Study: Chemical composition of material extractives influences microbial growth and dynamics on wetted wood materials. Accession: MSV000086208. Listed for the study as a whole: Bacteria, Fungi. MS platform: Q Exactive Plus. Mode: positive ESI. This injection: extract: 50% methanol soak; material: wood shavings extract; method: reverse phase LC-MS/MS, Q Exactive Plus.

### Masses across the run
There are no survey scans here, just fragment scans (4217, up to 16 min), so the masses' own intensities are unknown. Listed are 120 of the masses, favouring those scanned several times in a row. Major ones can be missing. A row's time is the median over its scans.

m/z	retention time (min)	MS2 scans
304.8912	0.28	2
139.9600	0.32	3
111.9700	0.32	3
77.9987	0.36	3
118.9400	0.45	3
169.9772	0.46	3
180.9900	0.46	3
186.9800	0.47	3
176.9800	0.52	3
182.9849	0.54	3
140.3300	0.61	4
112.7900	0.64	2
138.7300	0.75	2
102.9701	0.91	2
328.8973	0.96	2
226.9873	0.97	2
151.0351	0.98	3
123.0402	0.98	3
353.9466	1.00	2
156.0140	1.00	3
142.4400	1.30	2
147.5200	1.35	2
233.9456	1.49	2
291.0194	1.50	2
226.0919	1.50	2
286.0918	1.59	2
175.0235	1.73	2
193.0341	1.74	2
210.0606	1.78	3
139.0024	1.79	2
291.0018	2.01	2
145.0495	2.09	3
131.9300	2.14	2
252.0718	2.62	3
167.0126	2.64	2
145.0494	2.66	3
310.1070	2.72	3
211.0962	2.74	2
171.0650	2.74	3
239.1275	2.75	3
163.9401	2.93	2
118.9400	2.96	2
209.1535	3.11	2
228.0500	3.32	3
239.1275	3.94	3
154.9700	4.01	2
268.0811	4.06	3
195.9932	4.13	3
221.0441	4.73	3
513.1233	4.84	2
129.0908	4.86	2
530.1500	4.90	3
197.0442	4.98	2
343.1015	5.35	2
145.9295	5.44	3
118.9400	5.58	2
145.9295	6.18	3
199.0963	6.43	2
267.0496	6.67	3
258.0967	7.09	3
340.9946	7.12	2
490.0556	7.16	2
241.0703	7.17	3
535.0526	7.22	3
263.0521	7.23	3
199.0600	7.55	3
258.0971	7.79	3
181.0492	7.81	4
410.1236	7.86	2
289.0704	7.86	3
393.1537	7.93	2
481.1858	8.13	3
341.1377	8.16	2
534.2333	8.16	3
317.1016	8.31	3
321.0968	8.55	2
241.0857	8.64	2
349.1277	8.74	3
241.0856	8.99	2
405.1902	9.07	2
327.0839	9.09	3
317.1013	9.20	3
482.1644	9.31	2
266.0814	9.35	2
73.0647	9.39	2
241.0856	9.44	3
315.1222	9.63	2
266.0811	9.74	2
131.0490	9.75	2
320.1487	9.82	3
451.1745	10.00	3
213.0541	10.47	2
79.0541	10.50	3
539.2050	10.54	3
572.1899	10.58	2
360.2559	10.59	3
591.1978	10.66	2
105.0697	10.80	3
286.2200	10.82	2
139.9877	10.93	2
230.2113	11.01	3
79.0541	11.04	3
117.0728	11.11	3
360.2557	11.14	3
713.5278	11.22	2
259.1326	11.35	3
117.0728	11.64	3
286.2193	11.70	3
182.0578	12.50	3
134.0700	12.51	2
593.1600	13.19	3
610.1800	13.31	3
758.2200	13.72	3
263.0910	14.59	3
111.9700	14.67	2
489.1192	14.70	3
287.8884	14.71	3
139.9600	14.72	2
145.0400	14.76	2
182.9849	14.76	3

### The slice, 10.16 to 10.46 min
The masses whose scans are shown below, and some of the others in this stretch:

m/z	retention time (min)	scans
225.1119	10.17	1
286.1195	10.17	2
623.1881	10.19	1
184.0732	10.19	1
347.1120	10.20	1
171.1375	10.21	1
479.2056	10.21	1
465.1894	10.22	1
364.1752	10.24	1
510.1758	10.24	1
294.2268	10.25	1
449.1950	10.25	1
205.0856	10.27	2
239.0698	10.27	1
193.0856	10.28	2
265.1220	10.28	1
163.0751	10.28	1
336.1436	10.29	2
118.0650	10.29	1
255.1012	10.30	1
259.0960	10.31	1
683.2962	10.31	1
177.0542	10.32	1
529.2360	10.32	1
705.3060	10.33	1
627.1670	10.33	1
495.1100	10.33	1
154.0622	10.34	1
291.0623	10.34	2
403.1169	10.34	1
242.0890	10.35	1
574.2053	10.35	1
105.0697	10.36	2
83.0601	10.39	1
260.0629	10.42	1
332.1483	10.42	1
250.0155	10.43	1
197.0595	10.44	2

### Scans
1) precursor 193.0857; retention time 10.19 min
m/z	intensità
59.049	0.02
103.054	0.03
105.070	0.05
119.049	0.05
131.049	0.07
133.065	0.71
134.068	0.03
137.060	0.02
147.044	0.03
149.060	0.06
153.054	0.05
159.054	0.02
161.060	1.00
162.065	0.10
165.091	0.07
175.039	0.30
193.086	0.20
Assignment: [M+H-H2O]+ of C11H14O4; probably Sinapyl alcohol, COc1cc(C=CCO)cc(OC)c1O or a near isomer.
Structure candidates for C11H14O4 [M+H-H2O]+, most likely first:
  Sinapyl alcohol, COc1cc(C=CCO)cc(OC)c1O 0.34
  none of these 0.66

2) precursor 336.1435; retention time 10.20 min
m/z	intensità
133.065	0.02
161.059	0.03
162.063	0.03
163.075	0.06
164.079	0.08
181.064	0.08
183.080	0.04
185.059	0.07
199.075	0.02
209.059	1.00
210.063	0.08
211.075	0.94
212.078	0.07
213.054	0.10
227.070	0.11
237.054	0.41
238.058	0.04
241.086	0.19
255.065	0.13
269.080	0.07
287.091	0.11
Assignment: Ion C17H22NO6+, likely [M+NH4]+ of C17H18O6; structure open.

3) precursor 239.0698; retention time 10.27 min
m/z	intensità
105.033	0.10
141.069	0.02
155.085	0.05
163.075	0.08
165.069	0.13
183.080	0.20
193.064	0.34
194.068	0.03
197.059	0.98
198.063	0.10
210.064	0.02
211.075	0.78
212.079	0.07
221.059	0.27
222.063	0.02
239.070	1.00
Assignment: The ion is C15H11O3+.
Structure candidates for C15H10O3 [M+H]+, most likely first:
  1-Hydroxy-2-methylanthraquinone, Cc1ccc2c(c1O)C(=O)c1ccccc1C2=O 0.04
  Pachybasin, Cc1cc(O)c2c(c1)C(=O)c1ccccc1C2=O 0.03
  O=C1C2=C(C(=O)c3ccccc31)C1CC=CC1O2 0.03
  none of these 0.90

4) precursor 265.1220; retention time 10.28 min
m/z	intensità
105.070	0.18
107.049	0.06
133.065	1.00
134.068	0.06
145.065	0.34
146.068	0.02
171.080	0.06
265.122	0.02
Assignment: Assigned product ions: 171.080 C12H11O+, 145.065 C10H9O+, 133.065 C9H9O+, 105.070 C8H9+. Tentative composition C18H17O2+.

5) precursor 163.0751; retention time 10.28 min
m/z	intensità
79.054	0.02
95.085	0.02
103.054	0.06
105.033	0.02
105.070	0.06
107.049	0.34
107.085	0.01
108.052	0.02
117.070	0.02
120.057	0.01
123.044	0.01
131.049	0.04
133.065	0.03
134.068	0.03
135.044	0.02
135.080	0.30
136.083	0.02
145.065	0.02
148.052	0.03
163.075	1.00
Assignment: The ion is C10H11O2+.
Structure candidates for C10H12O3 [M+H-H2O]+, most likely first:
  Coniferyl alcohol, COc1cc(C=CCO)ccc1O 0.06
  Methyl 3-(4-hydroxyphenyl)propionate, COC(=O)CCc1ccc(O)cc1 0.04
  none of these 0.90

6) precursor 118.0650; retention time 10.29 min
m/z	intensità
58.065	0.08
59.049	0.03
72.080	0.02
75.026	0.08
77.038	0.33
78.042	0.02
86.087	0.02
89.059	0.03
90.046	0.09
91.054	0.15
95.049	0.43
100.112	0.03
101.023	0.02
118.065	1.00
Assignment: The ion is C8H8N+.

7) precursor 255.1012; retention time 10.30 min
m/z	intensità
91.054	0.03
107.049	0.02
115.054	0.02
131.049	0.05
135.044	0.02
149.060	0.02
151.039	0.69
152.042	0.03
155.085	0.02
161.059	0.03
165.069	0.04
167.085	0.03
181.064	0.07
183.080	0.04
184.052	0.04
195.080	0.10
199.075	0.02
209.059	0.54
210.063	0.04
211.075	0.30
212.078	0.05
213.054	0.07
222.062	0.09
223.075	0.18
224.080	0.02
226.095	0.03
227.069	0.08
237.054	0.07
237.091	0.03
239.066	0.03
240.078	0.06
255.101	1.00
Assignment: Ion C16H15O3+, likely [M+H]+ of C16H14O3; structure open.
Structure candidates for C16H14O3 [M+H]+, most likely first:
  4-methoxydalbergione, C=CC(C1=CC(=O)C(OC)=CC1=O)c1ccccc1 0.16
  1-(2-hydroxy-5-methoxyphenyl)-3-phenylprop-2-en-1-one, COc1ccc(O)c(C(=O)C=Cc2ccccc2)c1 0.04
  none of these 0.80

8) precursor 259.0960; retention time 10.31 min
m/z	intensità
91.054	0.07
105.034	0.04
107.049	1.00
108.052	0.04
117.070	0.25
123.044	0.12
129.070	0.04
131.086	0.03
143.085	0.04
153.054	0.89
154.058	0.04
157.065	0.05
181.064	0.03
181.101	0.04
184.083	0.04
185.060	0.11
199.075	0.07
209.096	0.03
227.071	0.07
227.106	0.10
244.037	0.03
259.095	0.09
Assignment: Ion C15H15O4+, likely [M+H]+ of C15H14O4; structure open.
Structure candidates for C15H14O4 [M+H]+, most likely first:
  Davidigenin, O=C(CCc1ccc(O)cc1)c1ccc(O)cc1O 0.08
  COC1=CC(=O)CC2(CCc3ccccc3O2)C1=O 0.04
  none of these 0.88

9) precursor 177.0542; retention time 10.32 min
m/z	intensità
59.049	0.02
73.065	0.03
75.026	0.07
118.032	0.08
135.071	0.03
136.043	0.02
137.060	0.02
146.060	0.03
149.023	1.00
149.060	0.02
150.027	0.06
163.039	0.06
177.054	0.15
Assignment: Tentatively Monoethyl phthalate, CCOC(=O)c1ccccc1C(=O)O (C10H10O4, [M+H-H2O]+).
Structure candidates for C10H10O4 [M+H-H2O]+, most likely first:
  Monoethyl phthalate, CCOC(=O)c1ccccc1C(=O)O 0.61
  none of these 0.39

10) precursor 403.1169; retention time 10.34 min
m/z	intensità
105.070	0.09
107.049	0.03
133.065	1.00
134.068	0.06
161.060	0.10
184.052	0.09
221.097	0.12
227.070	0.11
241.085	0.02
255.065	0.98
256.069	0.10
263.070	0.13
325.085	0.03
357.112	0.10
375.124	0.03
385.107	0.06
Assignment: Fragment formulas: 263.070 C17H11O3+, 255.065 C15H11O4+, 227.070 C14H11O3+, 221.097 C16H13O+, 161.060 C10H9O2+, 133.065 C9H9O+. Tentative composition C24H19O6+.

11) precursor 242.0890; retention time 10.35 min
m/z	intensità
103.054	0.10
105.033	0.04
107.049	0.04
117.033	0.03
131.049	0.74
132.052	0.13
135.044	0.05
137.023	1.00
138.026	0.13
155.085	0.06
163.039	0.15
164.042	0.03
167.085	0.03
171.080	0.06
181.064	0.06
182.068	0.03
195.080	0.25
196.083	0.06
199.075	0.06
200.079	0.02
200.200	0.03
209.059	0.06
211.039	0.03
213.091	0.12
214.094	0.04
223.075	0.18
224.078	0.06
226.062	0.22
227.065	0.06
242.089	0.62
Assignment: Tentative composition C15H13O3+. What was isolated is the M+1 isotope of that ion.

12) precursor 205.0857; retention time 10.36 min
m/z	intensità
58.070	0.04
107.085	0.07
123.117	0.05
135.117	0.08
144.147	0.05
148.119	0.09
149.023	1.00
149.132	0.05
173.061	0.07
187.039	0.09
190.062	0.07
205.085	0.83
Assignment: Fragments: 149.023 C8H5O3+, 107.085 C8H11+. Tentative composition C12H13O3+.

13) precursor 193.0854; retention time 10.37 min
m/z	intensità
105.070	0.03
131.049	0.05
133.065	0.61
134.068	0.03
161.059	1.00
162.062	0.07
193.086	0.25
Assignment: Assigned ions: 161.059 C10H9O2+, 133.065 C9H9O+. The ion is C11H13O3+.

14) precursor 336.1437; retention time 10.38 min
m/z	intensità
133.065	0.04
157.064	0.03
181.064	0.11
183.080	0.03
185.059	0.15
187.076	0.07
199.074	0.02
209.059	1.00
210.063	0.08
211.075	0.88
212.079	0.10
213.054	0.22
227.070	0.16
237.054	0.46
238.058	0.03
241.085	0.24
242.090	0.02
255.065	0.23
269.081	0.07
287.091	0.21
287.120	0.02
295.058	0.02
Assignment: Ion C17H22NO6+, likely [M+NH4]+ of C17H18O6; structure open.

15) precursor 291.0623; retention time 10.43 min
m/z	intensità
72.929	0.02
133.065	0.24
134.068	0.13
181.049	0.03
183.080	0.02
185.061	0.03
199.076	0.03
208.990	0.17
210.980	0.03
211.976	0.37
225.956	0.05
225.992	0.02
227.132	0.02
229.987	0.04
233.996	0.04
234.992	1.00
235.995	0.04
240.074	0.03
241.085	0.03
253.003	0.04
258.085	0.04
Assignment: The ion is C16H12NaO4+. This ion alone may not settle the call. Some main peaks are unassigned, so the spectrum may be mixed.

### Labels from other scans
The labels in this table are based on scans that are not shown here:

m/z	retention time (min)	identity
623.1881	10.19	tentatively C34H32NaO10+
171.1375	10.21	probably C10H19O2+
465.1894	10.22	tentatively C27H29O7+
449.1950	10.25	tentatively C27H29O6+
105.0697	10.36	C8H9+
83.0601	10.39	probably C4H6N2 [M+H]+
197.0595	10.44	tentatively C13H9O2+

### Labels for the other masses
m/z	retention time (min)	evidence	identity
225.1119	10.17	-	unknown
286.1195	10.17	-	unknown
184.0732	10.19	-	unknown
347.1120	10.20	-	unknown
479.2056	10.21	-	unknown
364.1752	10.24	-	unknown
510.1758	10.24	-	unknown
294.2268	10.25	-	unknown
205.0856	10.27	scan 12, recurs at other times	tentatively C12H13O3+ (perhaps background, or a peak's tail)
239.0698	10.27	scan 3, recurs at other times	C15H11O3+ (perhaps background, or a peak's tail)
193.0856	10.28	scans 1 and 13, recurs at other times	likely Sinapyl alcohol or an isomer, C11H14O4 [M+H-H2O]+ (perhaps background, or a peak's tail)
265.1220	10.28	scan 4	tentatively C18H17O2+
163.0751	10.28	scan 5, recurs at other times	C10H11O2+ (perhaps background, or a peak's tail)
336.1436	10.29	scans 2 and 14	probably C17H18O6 [M+NH4]+
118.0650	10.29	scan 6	probably C8H8N+
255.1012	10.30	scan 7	probably C16H14O3 [M+H]+
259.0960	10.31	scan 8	probably C15H14O4 [M+H]+
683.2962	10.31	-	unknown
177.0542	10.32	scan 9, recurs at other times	tentatively Monoethyl phthalate, C10H10O4 [M+H-H2O]+, usually a lab contaminant (perhaps background, or a peak's tail)
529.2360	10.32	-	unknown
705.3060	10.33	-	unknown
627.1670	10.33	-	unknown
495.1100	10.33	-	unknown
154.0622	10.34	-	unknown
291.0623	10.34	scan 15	probably C16H12NaO4+ (the spectrum may be mixed)
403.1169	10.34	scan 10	tentatively C24H19O6+
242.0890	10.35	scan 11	perhaps an isotope peak of C15H13O3+
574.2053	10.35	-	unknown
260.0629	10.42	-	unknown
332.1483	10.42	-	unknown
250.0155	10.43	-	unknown